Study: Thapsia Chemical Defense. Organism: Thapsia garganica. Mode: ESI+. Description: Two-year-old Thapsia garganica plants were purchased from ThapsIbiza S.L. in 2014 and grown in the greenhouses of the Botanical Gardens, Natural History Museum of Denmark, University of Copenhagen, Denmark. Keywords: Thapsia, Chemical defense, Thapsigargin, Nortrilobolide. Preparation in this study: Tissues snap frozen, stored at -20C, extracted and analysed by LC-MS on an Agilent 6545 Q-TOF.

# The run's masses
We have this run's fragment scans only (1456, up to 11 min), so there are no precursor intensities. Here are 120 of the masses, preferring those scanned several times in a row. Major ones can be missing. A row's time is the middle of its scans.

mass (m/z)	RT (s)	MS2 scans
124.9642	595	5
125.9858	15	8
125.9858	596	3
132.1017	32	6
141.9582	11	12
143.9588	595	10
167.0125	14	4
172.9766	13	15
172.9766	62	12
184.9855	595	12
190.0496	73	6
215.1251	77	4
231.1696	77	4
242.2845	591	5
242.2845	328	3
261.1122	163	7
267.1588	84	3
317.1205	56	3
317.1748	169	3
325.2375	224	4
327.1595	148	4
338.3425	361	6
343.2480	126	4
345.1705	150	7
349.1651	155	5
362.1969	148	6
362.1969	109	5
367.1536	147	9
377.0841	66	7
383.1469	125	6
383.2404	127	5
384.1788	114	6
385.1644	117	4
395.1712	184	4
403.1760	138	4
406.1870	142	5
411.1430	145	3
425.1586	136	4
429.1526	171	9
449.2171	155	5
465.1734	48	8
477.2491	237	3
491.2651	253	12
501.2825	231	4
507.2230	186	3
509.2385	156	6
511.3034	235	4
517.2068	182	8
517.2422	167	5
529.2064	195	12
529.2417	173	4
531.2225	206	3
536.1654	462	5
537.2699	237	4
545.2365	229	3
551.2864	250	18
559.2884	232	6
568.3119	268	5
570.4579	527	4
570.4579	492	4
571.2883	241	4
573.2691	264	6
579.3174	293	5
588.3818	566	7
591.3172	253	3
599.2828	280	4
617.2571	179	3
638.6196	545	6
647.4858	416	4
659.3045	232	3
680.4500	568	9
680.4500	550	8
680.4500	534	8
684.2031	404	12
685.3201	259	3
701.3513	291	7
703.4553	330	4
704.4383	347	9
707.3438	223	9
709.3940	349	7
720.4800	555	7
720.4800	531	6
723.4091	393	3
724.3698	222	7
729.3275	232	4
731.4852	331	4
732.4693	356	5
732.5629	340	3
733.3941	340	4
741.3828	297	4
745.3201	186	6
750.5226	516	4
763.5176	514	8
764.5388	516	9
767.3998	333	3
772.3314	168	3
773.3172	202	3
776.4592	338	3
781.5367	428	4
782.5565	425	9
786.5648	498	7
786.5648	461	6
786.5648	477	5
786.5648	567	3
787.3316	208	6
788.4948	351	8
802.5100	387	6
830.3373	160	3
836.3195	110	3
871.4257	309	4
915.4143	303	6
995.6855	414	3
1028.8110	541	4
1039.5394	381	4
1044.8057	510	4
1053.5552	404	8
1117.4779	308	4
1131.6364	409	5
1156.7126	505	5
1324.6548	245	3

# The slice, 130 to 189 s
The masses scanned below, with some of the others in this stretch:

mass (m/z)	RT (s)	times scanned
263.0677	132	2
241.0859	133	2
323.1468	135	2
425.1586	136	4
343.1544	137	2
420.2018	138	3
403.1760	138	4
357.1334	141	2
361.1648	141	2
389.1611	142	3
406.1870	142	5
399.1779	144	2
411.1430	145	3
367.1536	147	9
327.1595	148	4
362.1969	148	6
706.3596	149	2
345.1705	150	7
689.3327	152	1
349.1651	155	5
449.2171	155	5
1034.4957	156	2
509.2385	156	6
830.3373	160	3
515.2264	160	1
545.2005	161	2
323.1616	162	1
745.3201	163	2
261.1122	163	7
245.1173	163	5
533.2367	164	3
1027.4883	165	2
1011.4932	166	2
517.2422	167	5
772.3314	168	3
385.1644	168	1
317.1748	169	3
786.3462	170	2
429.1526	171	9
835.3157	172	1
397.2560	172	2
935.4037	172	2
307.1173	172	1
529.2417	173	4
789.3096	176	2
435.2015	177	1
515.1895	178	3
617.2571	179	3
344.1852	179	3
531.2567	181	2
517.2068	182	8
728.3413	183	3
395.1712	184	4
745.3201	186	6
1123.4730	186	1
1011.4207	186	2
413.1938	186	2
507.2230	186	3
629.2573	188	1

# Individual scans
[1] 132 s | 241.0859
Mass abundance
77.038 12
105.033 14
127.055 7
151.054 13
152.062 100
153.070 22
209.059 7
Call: Methyl 2-benzoylbenzoate, C15H12O3, [M+H]+, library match (level 2). SMILES COC(=O)c1ccccc1C(=O)c1ccccc1 Stereochemistry is not determined.
Annotated peaks:
  m/z 77.038 C6H5+ phenyl
  m/z 105.033 C7H5O+ benzoyl
  m/z 127.055 C10H7+
  m/z 151.054 C12H7+ (C3H6O3 lost)
  m/z 152.062 C12H8+•
  m/z 153.070 C12H9+ (C3H4O3 lost)
  m/z 209.059 C14H9O2+ (CH4O lost)

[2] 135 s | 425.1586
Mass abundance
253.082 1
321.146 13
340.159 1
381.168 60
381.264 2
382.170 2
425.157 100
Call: Ion formula probably C22H26NaO7+. A better scan would help confirm this. Confidence 0.76.
Annotated peaks:
  m/z 381.168 C21H26NaO5+ (CO2 lost)
  m/z 425.157 C22H26NaO7+ precursor

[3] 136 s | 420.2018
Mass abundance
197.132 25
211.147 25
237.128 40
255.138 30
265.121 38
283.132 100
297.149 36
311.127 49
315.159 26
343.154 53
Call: C22H30NO7+; most likely C22H26O7 as [M+NH4]+. No structure assigned. Confidence 0.96.
Candidates for C22H26O7 [M+NH4]+, with the chance of each:
  8% C=C1CC23CC1CCC2C12OC(=O)C(C)(C4OC4C1OC(C)=O)C2C3C(=O)OC
  7% C=CC1(C)CCC2C(C)(COC(C)=O)C3C=C4C=C(OC)OC(=O)C1C42OC3=O
  85% none of these
Annotated peaks:
  m/z 197.132 C15H17+
  m/z 211.147 C16H19+
  m/z 237.128 C17H17O+
  m/z 255.138 C17H19O2+
  m/z 283.132 C18H19O3+
  m/z 297.149 C19H21O3+
  m/z 311.127 C19H19O4+
  m/z 315.159 C19H23O4+
  m/z 343.154 C20H23O5+ (C2H7NO2 lost)

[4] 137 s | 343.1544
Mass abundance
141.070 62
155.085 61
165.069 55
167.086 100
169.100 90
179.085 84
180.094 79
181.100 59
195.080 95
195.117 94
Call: The ion is C20H23O5+. Confidence 0.93.
Annotated peaks:
  m/z 141.070 C11H9+
  m/z 155.085 C12H11+
  m/z 165.069 C13H9+
  m/z 167.086 C13H11+
  m/z 169.100 C13H13+
  m/z 179.085 C14H11+
  m/z 180.094 C14H12+•
  m/z 181.100 C14H13+
  m/z 195.080 C14H11O+
  m/z 195.117 C15H15+

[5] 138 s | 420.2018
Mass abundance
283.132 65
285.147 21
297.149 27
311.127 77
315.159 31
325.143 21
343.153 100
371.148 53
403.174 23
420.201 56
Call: C22H30NO7+; most likely C22H26O7 as [M+NH4]+. No structure assigned. Confidence 0.95.
Candidates for C22H26O7 [M+NH4]+, with the chance of each:
  7% C=C1CC23CC1CCC2C12OC(=O)C(C)(C4OC4C1OC(C)=O)C2C3C(=O)OC
  7% C=CC1(C)CCC2C(C)(COC(C)=O)C3C=C4C=C(OC)OC(=O)C1C42OC3=O
  86% none of these
Annotated peaks:
  m/z 283.132 C18H19O3+
  m/z 285.147 C18H21O3+
  m/z 297.149 C19H21O3+
  m/z 311.127 C19H19O4+
  m/z 315.159 C19H23O4+
  m/z 325.143 C20H21O4+
  m/z 343.153 C20H23O5+ (C2H7NO2 lost)
  m/z 371.148 C21H23O6+
  m/z 403.174 C22H27O7+ (NH3 lost)
  m/z 420.201 C22H30NO7+ precursor

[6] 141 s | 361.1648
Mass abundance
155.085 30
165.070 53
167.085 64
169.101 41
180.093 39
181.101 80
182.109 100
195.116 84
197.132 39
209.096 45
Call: C20H25O6+; most likely C20H24O6 as [M+H]+. No structure assigned. Confidence 0.95.
Annotated peaks:
  m/z 155.085 C12H11+
  m/z 165.070 C13H9+
  m/z 167.085 C13H11+
  m/z 169.101 C13H13+
  m/z 180.093 C14H12+•
  m/z 181.101 C14H13+
  m/z 182.109 C14H14+•
  m/z 195.116 C15H15+
  m/z 197.132 C15H17+
  m/z 209.096 C15H13O+

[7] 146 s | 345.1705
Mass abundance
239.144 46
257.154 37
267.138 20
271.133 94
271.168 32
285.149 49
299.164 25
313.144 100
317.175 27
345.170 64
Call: Ion formula probably C20H25O5+. Confidence 0.80.
Annotated peaks:
  m/z 239.144 C17H19O+
  m/z 257.154 C17H21O2+ (C3H4O3 lost)
  m/z 267.138 C18H19O2+ (C2H6O3 lost)
  m/z 271.133 C17H19O3+ (C3H6O2 lost)
  m/z 271.168 C18H23O2+ (C2H2O3 lost)
  m/z 285.149 C18H21O3+ (C2H4O2 lost)
  m/z 299.164 C19H23O3+ (CH2O2 lost)
  m/z 313.144 C19H21O4+ (CH4O lost)
  m/z 317.175 C19H25O4+ (CO lost)
  m/z 345.170 C20H25O5+ precursor

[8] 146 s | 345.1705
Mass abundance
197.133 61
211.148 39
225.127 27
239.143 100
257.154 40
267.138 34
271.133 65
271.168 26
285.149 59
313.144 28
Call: C20H25O5+; most likely C20H24O5 as [M+H]+. No structure assigned. Confidence 0.72.
Annotated peaks:
  m/z 197.133 C15H17+
  m/z 211.148 C16H19+
  m/z 225.127 C16H17O+
  m/z 239.143 C17H19O+
  m/z 257.154 C17H21O2+ (C3H4O3 lost)
  m/z 267.138 C18H19O2+ (C2H6O3 lost)
  m/z 271.133 C17H19O3+ (C3H6O2 lost)
  m/z 271.168 C18H23O2+ (C2H2O3 lost)
  m/z 285.149 C18H21O3+ (C2H4O2 lost)
  m/z 313.144 C19H21O4+ (CH4O lost)

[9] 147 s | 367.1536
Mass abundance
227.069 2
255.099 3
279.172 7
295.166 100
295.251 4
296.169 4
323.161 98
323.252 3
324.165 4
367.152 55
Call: Appears at about the same time as scan 8, and the two masses fit one molecule, C20H24O5, as [M+H]+ there and [M+Na]+ here. So this ion is probably C20H24NaO5+.
Annotated peaks:
  m/z 323.161 C19H24NaO3+ (CO2 lost)
  m/z 367.152 C20H24NaO5+ precursor

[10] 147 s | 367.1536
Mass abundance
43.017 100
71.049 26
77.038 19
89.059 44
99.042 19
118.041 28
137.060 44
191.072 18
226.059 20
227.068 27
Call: Comes out with scan 8, and together they fit one molecule, C20H24O5, as [M+H]+ there and [M+Na]+ here. Without that clue: Ion formula probably C22H23O5+. Confidence 0.86.
Candidates for C22H22O5 [M+H]+, with the chance of each:
  15% Cyclovalone, COc1cc(C=C2CCCC(=Cc3ccc(O)c(OC)c3)C2=O)ccc1O
  4% COc1cc(CC=CC(=O)CC(=O)C=CCc2ccc(O)cc2)ccc1O
  81% none of these
Annotated peaks:
  m/z 43.017 C2H3O+
  m/z 71.049 C4H7O+
  m/z 77.038 C6H5+
  m/z 118.041 C8H6O+•
  m/z 137.060 C8H9O2+

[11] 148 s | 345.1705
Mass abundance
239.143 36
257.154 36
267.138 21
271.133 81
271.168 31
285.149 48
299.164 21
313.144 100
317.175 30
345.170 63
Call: Ion formula probably C20H25O5+. Confidence 0.80.
Annotated peaks:
  m/z 239.143 C17H19O+
  m/z 257.154 C17H21O2+ (C3H4O3 lost)
  m/z 267.138 C18H19O2+ (C2H6O3 lost)
  m/z 271.133 C17H19O3+ (C3H6O2 lost)
  m/z 271.168 C18H23O2+ (C2H2O3 lost)
  m/z 285.149 C18H21O3+ (C2H4O2 lost)
  m/z 299.164 C19H23O3+ (CH2O2 lost)
  m/z 313.144 C19H21O4+ (CH4O lost)
  m/z 317.175 C19H25O4+ (CO lost)
  m/z 345.170 C20H25O5+ precursor

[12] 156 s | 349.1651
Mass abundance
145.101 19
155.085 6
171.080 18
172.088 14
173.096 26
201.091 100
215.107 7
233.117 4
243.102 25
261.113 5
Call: Ion formula probably C19H25O6+. Confidence 0.64.
Annotated peaks:
  m/z 145.101 C11H13+
  m/z 155.085 C12H11+
  m/z 171.080 C12H11O+
  m/z 172.088 C12H12O+•
  m/z 173.096 C12H13O+
  m/z 201.091 C13H13O2+
  m/z 215.107 C14H15O2+
  m/z 233.117 C14H17O3+
  m/z 243.102 C15H15O3+
  m/z 261.113 C15H17O4+ (C4H8O2 lost)

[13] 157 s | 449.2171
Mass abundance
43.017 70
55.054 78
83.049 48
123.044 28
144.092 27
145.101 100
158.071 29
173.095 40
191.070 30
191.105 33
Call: C24H33O8+; most likely C24H32O8 as [M+H]+. No structure assigned. Confidence 0.95.
Annotated peaks:
  m/z 43.017 C2H3O+
  m/z 55.054 C4H7+
  m/z 83.049 C5H7O+
  m/z 123.044 C7H7O2+
  m/z 145.101 C11H13+
  m/z 158.071 C11H10O+•
  m/z 173.095 C12H13O+
  m/z 191.070 C11H11O3+
  m/z 191.105 C12H15O2+

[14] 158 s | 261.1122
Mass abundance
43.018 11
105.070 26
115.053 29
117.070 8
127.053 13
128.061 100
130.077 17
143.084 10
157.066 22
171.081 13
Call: The ion is C15H17O4+. Possibly formed in the source. Confidence 0.99.
Annotated peaks:
  m/z 43.018 C2H3O+
  m/z 105.070 C8H9+
  m/z 115.053 C9H7+
  m/z 117.070 C9H9+
  m/z 127.053 C10H7+
  m/z 128.061 C10H8+•
  m/z 130.077 C10H10+•
  m/z 143.084 C11H11+
  m/z 171.081 C12H11O+ (C3H6O3 lost)

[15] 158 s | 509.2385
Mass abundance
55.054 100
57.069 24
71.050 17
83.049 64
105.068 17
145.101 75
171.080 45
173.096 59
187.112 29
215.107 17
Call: [M+H]+ of C26H36O10; best candidate, uncertain: Nortrilobolide, CC=C(C)C(=O)OC1CC2C(=C1C)C1OC(=O)C(C)(O)C1(O)C(OC(=O)CCC)CC2(C)OC(C)=O. Confidence 0.60.
Candidates for C26H36O10 [M+H]+, with the chance of each:
  60% Nortrilobolide, CC=C(C)C(=O)OC1CC2C(=C1C)C1OC(=O)C(C)(O)C1(O)C(OC(=O)CCC)CC2(C)OC(C)=O
  40% none of these
Annotated peaks:
  m/z 55.054 C4H7+
  m/z 57.069 C4H9+
  m/z 71.050 C4H7O+
  m/z 83.049 C5H7O+
  m/z 105.068 C8H9+
  m/z 145.101 C11H13+
  m/z 171.080 C12H11O+
  m/z 173.096 C12H13O+
  m/z 187.112 C13H15O+
  m/z 215.107 C14H15O2+

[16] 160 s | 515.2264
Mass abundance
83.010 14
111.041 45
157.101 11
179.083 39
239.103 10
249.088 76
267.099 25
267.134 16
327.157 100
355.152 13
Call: Ion formula probably C26H36NaO9+. Another ion of the same compound would help confirm this. Confidence 0.59.
Annotated peaks:
  m/z 83.010 C2H4NaO2+
  m/z 111.041 C4H8NaO2+
  m/z 157.101 C12H13+
  m/z 239.103 C14H16NaO2+
  m/z 249.088 C15H14NaO2+
  m/z 267.134 C16H20NaO2+

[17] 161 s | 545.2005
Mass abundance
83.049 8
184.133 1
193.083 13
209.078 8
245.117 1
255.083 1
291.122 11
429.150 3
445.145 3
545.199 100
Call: C26H34NaO11+; most likely C26H34O11 as [M+Na]+. No structure assigned. Confidence 0.95.
Candidates for C26H34O11 [M+Na]+, with the chance of each:
  43% CC=C(C)C(=O)OC(c1cc(OC)c2c(c1)OCO2)C(C)OC(=O)C(C)(O)C(C)OC(=O)C1(C)OC1C
  6% COc1cc(C(OC(=O)C(C)(O)C(C)OC(=O)C=C(C)C)C(C)OC(=O)C2(C)OC2C)cc2c1OCO2
  5% CC=C(C)C(=O)OC(C)C(C)(O)C(=O)OC(c1cc(OC)c2c(c1)OCO2)C(C)OC(=O)C1(C)OC1C
  46% none of these
Annotated peaks:
  m/z 83.049 C5H7O+
  m/z 193.083 C9H14NaO3+
  m/z 209.078 C9H14NaO4+
  m/z 245.117 C15H17O3+
  m/z 255.083 C10H16NaO6+
  m/z 291.122 C16H19O5+
  m/z 545.199 C26H34NaO11+ precursor

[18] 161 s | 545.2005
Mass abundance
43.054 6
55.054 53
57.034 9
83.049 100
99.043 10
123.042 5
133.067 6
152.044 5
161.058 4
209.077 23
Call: Tentatively CC=C(C)C(=O)OC(c1cc(OC)c2c(c1)OCO2)C(C)OC(=O)C(C)(O)C(C)OC(=O)C1(C)OC1C or a related isomer (C26H34O11, [M+Na]+). Confidence 0.52. Likely class: Benzodioxoles.
Candidates for C26H34O11 [M+Na]+, with the chance of each:
  32% CC=C(C)C(=O)OC(c1cc(OC)c2c(c1)OCO2)C(C)OC(=O)C(C)(O)C(C)OC(=O)C1(C)OC1C
  8% COc1cc(C(OC(=O)C(C)(O)C(C)OC(=O)C=C(C)C)C(C)OC(=O)C2(C)OC2C)cc2c1OCO2
  3% CC=C(C)C(=O)OC(C)C(C)(O)C(=O)OC(c1cc(OC)c2c(c1)OCO2)C(C)OC(=O)C1(C)OC1C
  57% none of these
Annotated peaks:
  m/z 43.054 C3H7+
  m/z 55.054 C4H7+
  m/z 57.034 C3H5O+
  m/z 83.049 C5H7O+
  m/z 99.043 C5H7O2+
  m/z 123.042 C5H8NaO2+
  m/z 209.077 C9H14NaO4+

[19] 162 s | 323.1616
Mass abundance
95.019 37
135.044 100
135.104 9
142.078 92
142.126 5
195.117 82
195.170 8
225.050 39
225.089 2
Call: Ion formula probably C19H24NaO3+. A better scan would help confirm this. Confidence 0.81.
Candidates for C19H24O3 [M+Na]+, with the chance of each:
  31% Testolactone, CC12CCC3C(CCC4=CC(=O)C=CC43C)C1CCC(=O)O2
  11% adrenosterone, CC12CC(=O)C3C(CCC4=CC(=O)CCC43C)C1CCC2=O
  5% Prallethrin, C#CCC1=C(C)C(OC(=O)C2C(C=C(C)C)C2(C)C)CC1=O
  53% none of these
Annotated peaks:
  m/z 135.044 C8H7O2+
  m/z 142.078 C11H10+•
  m/z 195.117 C15H15+
  m/z 225.050 C12H10NaO3+ (C7H14 lost)

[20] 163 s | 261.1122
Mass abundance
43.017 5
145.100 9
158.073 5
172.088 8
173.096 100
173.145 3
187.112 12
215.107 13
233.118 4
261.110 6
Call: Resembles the [M+H]+ spectrum of Leucodin (CC1=CC(=O)C2=C(C)CCC3C(C)C(=O)OC3C12, m/z 247.1329); the precursor differs by +O -H2. Ion C15H17O4+, neutral C15H16O4. The scaffold is a hypothesis.
Annotated peaks:
  m/z 145.100 C11H13+
  m/z 173.096 C12H13O+ (C3H4O3 lost)
  m/z 187.112 C13H15O+ (C2H2O3 lost)
  m/z 215.107 C14H15O2+ (CH2O2 lost)
  m/z 261.110 C15H17O4+ precursor

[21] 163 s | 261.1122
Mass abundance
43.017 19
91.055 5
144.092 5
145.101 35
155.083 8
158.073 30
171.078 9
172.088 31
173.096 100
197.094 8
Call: C15H17O4+; most likely C15H16O4 as [M+H]+. No structure assigned. Confidence 0.94.
Candidates for C15H16O4 [M+H]+, with the chance of each:
  12% CC1=CC(=O)C2=C(C)CC3OC(=O)C(C)(O)C3C=C12
  88% none of these
Annotated peaks:
  m/z 43.017 C2H3O+
  m/z 91.055 C7H7+
  m/z 145.101 C11H13+
  m/z 158.073 C11H10O+•
  m/z 172.088 C12H12O+•
  m/z 173.096 C12H13O+ (C3H4O3 lost)
  m/z 197.094 C14H13O+ (CH2O2 + H2O lost)

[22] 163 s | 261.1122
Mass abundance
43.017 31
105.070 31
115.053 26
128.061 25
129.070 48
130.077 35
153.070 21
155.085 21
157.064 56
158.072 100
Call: The ion is C15H17O4+. Confidence 1.00.
Annotated peaks:
  m/z 43.017 C2H3O+
  m/z 105.070 C8H9+
  m/z 115.053 C9H7+
  m/z 128.061 C10H8+•
  m/z 129.070 C10H9+
  m/z 130.077 C10H10+•
  m/z 153.070 C12H9+
  m/z 155.085 C12H11+
  m/z 157.064 C11H9O+
  m/z 158.072 C11H10O+•

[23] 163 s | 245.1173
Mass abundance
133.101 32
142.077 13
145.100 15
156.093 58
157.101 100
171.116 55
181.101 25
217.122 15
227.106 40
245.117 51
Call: The ion is C15H17O3+. Confidence 1.00.
Annotated peaks:
  m/z 133.101 C10H13+
  m/z 142.077 C11H10+•
  m/z 145.100 C11H13+
  m/z 156.093 C12H12+•
  m/z 157.101 C12H13+ (C3H4O3 lost)
  m/z 171.116 C13H15+ (C2H2O3 lost)
  m/z 181.101 C14H13+ (CH2O2 + H2O lost)
  m/z 217.122 C14H17O2+ (CO lost)
  m/z 227.106 C15H15O2+ (H2O lost)
  m/z 245.117 C15H17O3+ precursor

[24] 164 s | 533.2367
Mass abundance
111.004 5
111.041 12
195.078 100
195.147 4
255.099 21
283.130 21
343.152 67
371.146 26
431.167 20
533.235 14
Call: The ion is C26H38NaO10+. A better scan would help confirm this. Confidence 0.91.
Annotated peaks:
  m/z 111.004 C3H4NaO3+
  m/z 111.041 C4H8NaO2+
  m/z 195.078 C12H12NaO+
  m/z 255.099 C14H16NaO3+
  m/z 371.146 C19H24NaO6+
  m/z 533.235 C26H38NaO10+ precursor

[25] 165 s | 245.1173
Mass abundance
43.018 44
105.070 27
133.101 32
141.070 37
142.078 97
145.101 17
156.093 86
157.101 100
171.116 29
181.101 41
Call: The ion is C15H17O3+. Confidence 1.00.
Annotated peaks:
  m/z 43.018 C2H3O+
  m/z 105.070 C8H9+
  m/z 133.101 C10H13+
  m/z 141.070 C11H9+
  m/z 142.078 C11H10+•
  m/z 145.101 C11H13+
  m/z 156.093 C12H12+•
  m/z 157.101 C12H13+ (C3H4O3 lost)
  m/z 171.116 C13H15+ (C2H2O3 lost)
  m/z 181.101 C14H13+ (CH2O2 + H2O lost)

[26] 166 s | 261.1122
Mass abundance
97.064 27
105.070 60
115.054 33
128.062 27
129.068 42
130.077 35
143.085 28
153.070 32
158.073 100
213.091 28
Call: The ion is C15H17O4+. Confidence 1.00.
Annotated peaks:
  m/z 97.064 C6H9O+
  m/z 105.070 C8H9+
  m/z 115.054 C9H7+
  m/z 128.062 C10H8+•
  m/z 129.068 C10H9+
  m/z 130.077 C10H10+•
  m/z 143.085 C11H11+
  m/z 153.070 C12H9+
  m/z 158.073 C11H10O+•
  m/z 213.091 C14H13O2+ (CH4O2 lost)

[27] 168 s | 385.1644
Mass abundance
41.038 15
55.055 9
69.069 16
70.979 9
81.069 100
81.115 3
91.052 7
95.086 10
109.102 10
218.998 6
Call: Candidate ion formulas, none certain: C22H25O6+, score 0.78. Under C22H25O6+: assigned product ions: 95.086 C7H11+, 81.069 C6H9+, 69.069 C5H9+, 55.055 C4H7+, 41.038 C3H5+.

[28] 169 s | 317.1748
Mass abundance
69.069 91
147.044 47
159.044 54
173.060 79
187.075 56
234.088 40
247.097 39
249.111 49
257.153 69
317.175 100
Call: C19H25O4+; most likely C19H24O4 as [M+H]+. No structure assigned. Confidence 0.96.
Annotated peaks:
  m/z 69.069 C5H9+
  m/z 147.044 C9H7O2+
  m/z 159.044 C10H7O2+
  m/z 173.060 C11H9O2+
  m/z 187.075 C12H11O2+
  m/z 234.088 C13H14O4+•
  m/z 247.097 C14H15O4+ (C5H10 lost)
  m/z 249.111 C14H17O4+ (C5H8 lost)
  m/z 257.153 C17H21O2+ (C2H4O2 lost)
  m/z 317.175 C19H25O4+ precursor

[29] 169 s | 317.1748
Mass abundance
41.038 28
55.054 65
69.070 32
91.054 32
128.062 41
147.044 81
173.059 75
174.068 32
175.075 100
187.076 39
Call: C19H25O4+; most likely C19H24O4 as [M+H]+. No structure assigned. Confidence 0.95.
Annotated peaks:
  m/z 41.038 C3H5+
  m/z 55.054 C4H7+
  m/z 69.070 C5H9+
  m/z 91.054 C7H7+
  m/z 128.062 C10H8+•
  m/z 147.044 C9H7O2+
  m/z 173.059 C11H9O2+
  m/z 174.068 C11H10O2+•
  m/z 175.075 C11H11O2+
  m/z 187.076 C12H11O2+

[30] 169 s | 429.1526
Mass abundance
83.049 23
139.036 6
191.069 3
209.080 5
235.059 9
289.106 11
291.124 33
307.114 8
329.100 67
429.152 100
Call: C21H26NaO8+; most likely C21H26O8 as [M+Na]+. No structure assigned. Confidence 0.78.
Annotated peaks:
  m/z 83.049 C5H7O+
  m/z 139.036 C5H8NaO3+
  m/z 191.069 C11H11O3+
  m/z 209.080 C11H13O4+
  m/z 307.114 C14H20NaO6+
  m/z 429.152 C21H26NaO8+ precursor

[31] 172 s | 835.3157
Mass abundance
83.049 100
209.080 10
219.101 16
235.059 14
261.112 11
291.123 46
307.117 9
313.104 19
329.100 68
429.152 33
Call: Comes out with scan 30, and together they fit one molecule, C21H26O8, as [M+Na]+ there and [2M+Na]+ here. That would make the ion C42H52NaO16+.
Annotated peaks:
  m/z 83.049 C5H7O+
  m/z 209.080 C11H13O4+
  m/z 219.101 C13H15O3+
  m/z 235.059 C12H11O5+
  m/z 261.112 C15H17O4+
  m/z 291.123 C16H19O5+
  m/z 307.117 C16H19O6+

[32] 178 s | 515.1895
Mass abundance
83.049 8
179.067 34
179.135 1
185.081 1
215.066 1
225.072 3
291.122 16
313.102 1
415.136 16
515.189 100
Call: C25H32NaO10+; most likely C25H32O10 as [M+Na]+. No structure assigned. Confidence 0.99. Likely class: Benzodioxoles.
Annotated peaks:
  m/z 83.049 C5H7O+
  m/z 179.067 C8H12NaO3+
  m/z 225.072 C9H14NaO5+
  m/z 291.122 C16H19O5+
  m/z 515.189 C25H32NaO10+ precursor

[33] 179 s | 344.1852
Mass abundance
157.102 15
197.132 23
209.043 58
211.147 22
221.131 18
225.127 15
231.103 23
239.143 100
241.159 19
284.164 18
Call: The ion is C20H26NO4+. Confidence 1.00.
Annotated peaks:
  m/z 197.132 C15H17+
  m/z 211.147 C16H19+
  m/z 221.131 C17H17+
  m/z 225.127 C16H17O+
  m/z 231.103 C14H15O3+
  m/z 239.143 C17H19O+
  m/z 241.159 C17H21O+
  m/z 284.164 C18H22NO2+ (C2H4O2 lost)

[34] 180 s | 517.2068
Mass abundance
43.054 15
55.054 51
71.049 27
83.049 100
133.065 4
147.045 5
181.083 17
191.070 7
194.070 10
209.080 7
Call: [M+Na]+ of C25H34O10; best candidate, uncertain: CC=C(C)C(=O)OC(c1cc(OC)c2c(c1)OCO2)C(C)OC(=O)C(C)(O)C(C)OC(=O)CCC. Confidence 0.56.
Candidates for C25H34O10 [M+Na]+, with the chance of each:
  56% CC=C(C)C(=O)OC(c1cc(OC)c2c(c1)OCO2)C(C)OC(=O)C(C)(O)C(C)OC(=O)CCC
  44% none of these
Annotated peaks:
  m/z 43.054 C3H7+
  m/z 55.054 C4H7+
  m/z 71.049 C4H7O+
  m/z 83.049 C5H7O+
  m/z 147.045 C9H7O2+
  m/z 181.083 C8H14NaO3+
  m/z 191.070 C11H11O3+
  m/z 194.070 C12H11NaO+•
  m/z 209.080 C11H13O4+

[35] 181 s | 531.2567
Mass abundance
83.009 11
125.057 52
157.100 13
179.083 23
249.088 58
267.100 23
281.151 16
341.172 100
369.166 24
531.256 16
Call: Low-mass fragments fit 157.100 C12H13+. Candidate ion formulas, none certain: C27H40NaO9+, score 0.16.

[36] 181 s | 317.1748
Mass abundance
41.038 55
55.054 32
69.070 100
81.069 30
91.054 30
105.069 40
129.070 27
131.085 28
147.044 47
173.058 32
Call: C19H25O4+; most likely C19H24O4 as [M+H]+. No structure assigned. Confidence 0.98.
Annotated peaks:
  m/z 41.038 C3H5+
  m/z 55.054 C4H7+
  m/z 69.070 C5H9+
  m/z 81.069 C6H9+
  m/z 91.054 C7H7+
  m/z 105.069 C8H9+
  m/z 129.070 C10H9+
  m/z 131.085 C10H11+
  m/z 147.044 C9H7O2+
  m/z 173.058 C11H9O2+

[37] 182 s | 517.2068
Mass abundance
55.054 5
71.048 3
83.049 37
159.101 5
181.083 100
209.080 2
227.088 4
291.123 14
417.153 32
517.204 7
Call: C25H34NaO10+; most likely C25H34O10 as [M+Na]+. No structure assigned. Confidence 0.87.
Candidates for C25H34O10 [M+Na]+, with the chance of each:
  48% CC=C(C)C(=O)OC(c1cc(OC)c2c(c1)OCO2)C(C)OC(=O)C(C)(O)C(C)OC(=O)CCC
  9% CC=C(C)C(=O)OC(c1cc(OC)c2c(c1)OCO2)C(C)OC(=O)C(O)C(C)OC(=O)CC(C)C
  3% COc1cc(C(OC(=O)C=C(C)C)C(C)OC(=O)C(O)C(C)OC(=O)CC(C)C)cc2c1OCO2
  40% none of these
Annotated peaks:
  m/z 55.054 C4H7+
  m/z 83.049 C5H7O+
  m/z 159.101 C8H15O3+
  m/z 181.083 C8H14NaO3+
  m/z 227.088 C9H16NaO5+
  m/z 291.123 C16H19O5+
  m/z 517.204 C25H34NaO10+ precursor

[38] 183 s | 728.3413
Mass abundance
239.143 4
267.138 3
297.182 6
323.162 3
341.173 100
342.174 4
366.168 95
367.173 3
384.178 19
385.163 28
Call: Candidate ion formulas, none certain: C42H50NO10+, score 0.13.

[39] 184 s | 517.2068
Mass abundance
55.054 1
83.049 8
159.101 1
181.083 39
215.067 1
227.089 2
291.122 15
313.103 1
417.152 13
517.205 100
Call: C25H34NaO10+; most likely C25H34O10 as [M+Na]+. No structure assigned. Confidence 0.87.
Candidates for C25H34O10 [M+Na]+, with the chance of each:
  48% CC=C(C)C(=O)OC(c1cc(OC)c2c(c1)OCO2)C(C)OC(=O)C(C)(O)C(C)OC(=O)CCC
  9% CC=C(C)C(=O)OC(c1cc(OC)c2c(c1)OCO2)C(C)OC(=O)C(O)C(C)OC(=O)CC(C)C
  3% COc1cc(C(OC(=O)C=C(C)C)C(C)OC(=O)C(O)C(C)OC(=O)CC(C)C)cc2c1OCO2
  40% none of these
Annotated peaks:
  m/z 83.049 C5H7O+
  m/z 181.083 C8H14NaO3+
  m/z 227.089 C9H16NaO5+
  m/z 291.122 C16H19O5+
  m/z 517.205 C25H34NaO10+ precursor

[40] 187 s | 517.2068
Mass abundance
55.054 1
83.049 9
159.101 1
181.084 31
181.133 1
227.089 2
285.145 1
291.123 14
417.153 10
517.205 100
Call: C25H34NaO10+; most likely C25H34O10 as [M+Na]+. No structure assigned. Confidence 0.87.
Candidates for C25H34O10 [M+Na]+, with the chance of each:
  48% CC=C(C)C(=O)OC(c1cc(OC)c2c(c1)OCO2)C(C)OC(=O)C(C)(O)C(C)OC(=O)CCC
  9% CC=C(C)C(=O)OC(c1cc(OC)c2c(c1)OCO2)C(C)OC(=O)C(O)C(C)OC(=O)CC(C)C
  3% COc1cc(C(OC(=O)C=C(C)C)C(C)OC(=O)C(O)C(C)OC(=O)CC(C)C)cc2c1OCO2
  40% none of these
Annotated peaks:
  m/z 55.054 C4H7+
  m/z 83.049 C5H7O+
  m/z 181.084 C8H14NaO3+
  m/z 291.123 C16H19O5+
  m/z 517.205 C25H34NaO10+ precursor

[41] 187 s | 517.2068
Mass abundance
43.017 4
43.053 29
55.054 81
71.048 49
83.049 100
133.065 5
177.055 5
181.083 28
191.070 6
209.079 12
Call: [M+Na]+ of C25H34O10; best candidate, uncertain: CC=C(C)C(=O)OC(c1cc(OC)c2c(c1)OCO2)C(C)OC(=O)C(C)(O)C(C)OC(=O)CCC. Confidence 0.57.
Candidates for C25H34O10 [M+Na]+, with the chance of each:
  57% CC=C(C)C(=O)OC(c1cc(OC)c2c(c1)OCO2)C(C)OC(=O)C(C)(O)C(C)OC(=O)CCC
  43% none of these
Annotated peaks:
  m/z 43.017 C2H3O+
  m/z 43.053 C3H7+
  m/z 55.054 C4H7+
  m/z 71.048 C4H7O+
  m/z 83.049 C5H7O+
  m/z 133.065 C9H9O+
  m/z 177.055 C10H9O3+
  m/z 181.083 C8H14NaO3+
  m/z 191.070 C11H11O3+

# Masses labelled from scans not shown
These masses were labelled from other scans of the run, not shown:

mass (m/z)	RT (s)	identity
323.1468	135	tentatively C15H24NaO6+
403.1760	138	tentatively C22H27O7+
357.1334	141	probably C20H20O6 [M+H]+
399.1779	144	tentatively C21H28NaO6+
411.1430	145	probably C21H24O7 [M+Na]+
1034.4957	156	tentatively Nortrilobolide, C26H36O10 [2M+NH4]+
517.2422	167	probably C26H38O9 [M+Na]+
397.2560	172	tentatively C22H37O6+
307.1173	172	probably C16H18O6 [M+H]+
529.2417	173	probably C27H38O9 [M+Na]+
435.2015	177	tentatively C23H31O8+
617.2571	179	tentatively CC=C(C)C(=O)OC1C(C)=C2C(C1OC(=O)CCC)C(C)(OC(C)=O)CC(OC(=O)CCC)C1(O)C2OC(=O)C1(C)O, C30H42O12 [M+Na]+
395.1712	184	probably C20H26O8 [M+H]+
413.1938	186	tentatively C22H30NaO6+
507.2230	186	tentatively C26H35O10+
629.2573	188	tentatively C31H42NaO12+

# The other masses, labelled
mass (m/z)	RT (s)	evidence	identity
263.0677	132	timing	probably [M+Na]+ of the molecule that gives 241.0859 (putatively Methyl 2-benzoylbenzoate), usually a lab contaminant
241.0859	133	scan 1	putatively Methyl 2-benzoylbenzoate, C15H12O3 [M+H]+, usually a lab contaminant
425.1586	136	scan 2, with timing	probably [M+Na]+ of the molecule that gives 420.2018 (C22H26O7)
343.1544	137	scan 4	C20H23O5+
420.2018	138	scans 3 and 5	probably C22H26O7 [M+NH4]+
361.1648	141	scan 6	probably C20H24O6 [M+H]+
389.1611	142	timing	probably [M+H]+ of the molecule that gives 411.1430 (C21H24O7)
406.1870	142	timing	probably [M+NH4]+ of the molecule that gives 411.1430 (C21H24O7)
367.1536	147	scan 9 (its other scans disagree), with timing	probably [M+Na]+ of the molecule that gives 345.1705 (C20H24O5)
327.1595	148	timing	probably [M+H-H2O]+ of the molecule that gives 345.1705 (C20H24O5)
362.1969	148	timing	probably [M+NH4]+ of the molecule that gives 345.1705 (C20H24O5)
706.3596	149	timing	probably [2M+NH4]+ of the molecule that gives 345.1705 (C20H24O5)
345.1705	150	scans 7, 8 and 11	probably C20H24O5 [M+H]+
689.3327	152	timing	probably [2M+H]+ of the molecule that gives 345.1705 (C20H24O5)
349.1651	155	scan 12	tentatively C19H25O6+
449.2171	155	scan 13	probably C24H32O8 [M+H]+
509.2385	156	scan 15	tentatively Nortrilobolide, C26H36O10 [M+H]+
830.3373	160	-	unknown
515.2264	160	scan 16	tentatively C26H36NaO9+
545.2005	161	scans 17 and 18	tentatively CC=C(C)C(=O)OC(c1cc(OC)c2c(c1)OCO2)C(C)OC(=O)C(C)(O)C(C)OC(=O)C1(C)OC1C or an isomer, C26H34O11 [M+Na]+
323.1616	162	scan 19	tentatively C19H24NaO3+
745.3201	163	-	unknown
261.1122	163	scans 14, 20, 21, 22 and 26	probably C15H16O4 [M+H]+
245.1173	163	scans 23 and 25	C15H17O3+
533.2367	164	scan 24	probably C26H38NaO10+
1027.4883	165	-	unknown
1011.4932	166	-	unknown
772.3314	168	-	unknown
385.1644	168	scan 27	unknown
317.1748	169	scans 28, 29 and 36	probably C19H24O4 [M+H]+
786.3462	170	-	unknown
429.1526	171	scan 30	probably C21H26O8 [M+Na]+
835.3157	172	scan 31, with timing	probably [2M+Na]+ of the molecule that gives 429.1526 (C21H26O8)
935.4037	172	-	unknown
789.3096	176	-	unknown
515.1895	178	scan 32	probably C25H32O10 [M+Na]+
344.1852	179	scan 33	C20H26NO4+
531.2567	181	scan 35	unknown
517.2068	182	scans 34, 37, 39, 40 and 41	tentatively CC=C(C)C(=O)OC(c1cc(OC)c2c(c1)OCO2)C(C)OC(=O)C(C)(O)C(C)OC(=O)CCC, C25H34O10 [M+Na]+
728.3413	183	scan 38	unknown
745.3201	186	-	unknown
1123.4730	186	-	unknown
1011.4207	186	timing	probably [2M+Na]+ of the molecule that gives 517.2068 (C25H34O10)

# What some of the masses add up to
- At 133 s, 2 masses probably come from one molecule, putatively Methyl 2-benzoylbenzoate (C15H12O3), usually a lab contaminant: 241.0859 [M+H]+ and 263.0677 [M+Na]+.
- At 138 s, 2 masses probably come from one molecule, C22H26O7: 420.2018 [M+NH4]+ and 425.1586 [M+Na]+.
- At 145 s, 3 masses probably come from one molecule, C21H24O7: 411.1430 [M+Na]+, 389.1611 [M+H]+ and 406.1870 [M+NH4]+.
- At 150 s, 6 masses probably come from one molecule, C20H24O5: 345.1705 [M+H]+, 367.1536 [M+Na]+, 362.1969 [M+NH4]+, 327.1595 [M+H-H2O]+, 689.3327 [2M+H]+ and 706.3596 [2M+NH4]+.
- At 171 s, 2 masses probably come from one molecule, C21H26O8: 429.1526 [M+Na]+ and 835.3157 [2M+Na]+.
- At 182 s, 2 masses probably come from one molecule, tentatively CC=C(C)C(=O)OC(c1cc(OC)c2c(c1)OCO2)C(C)OC(=O)C(C)(O)C(C)OC(=O)CCC (C25H34O10): 517.2068 [M+Na]+ and 1011.4207 [2M+Na]+.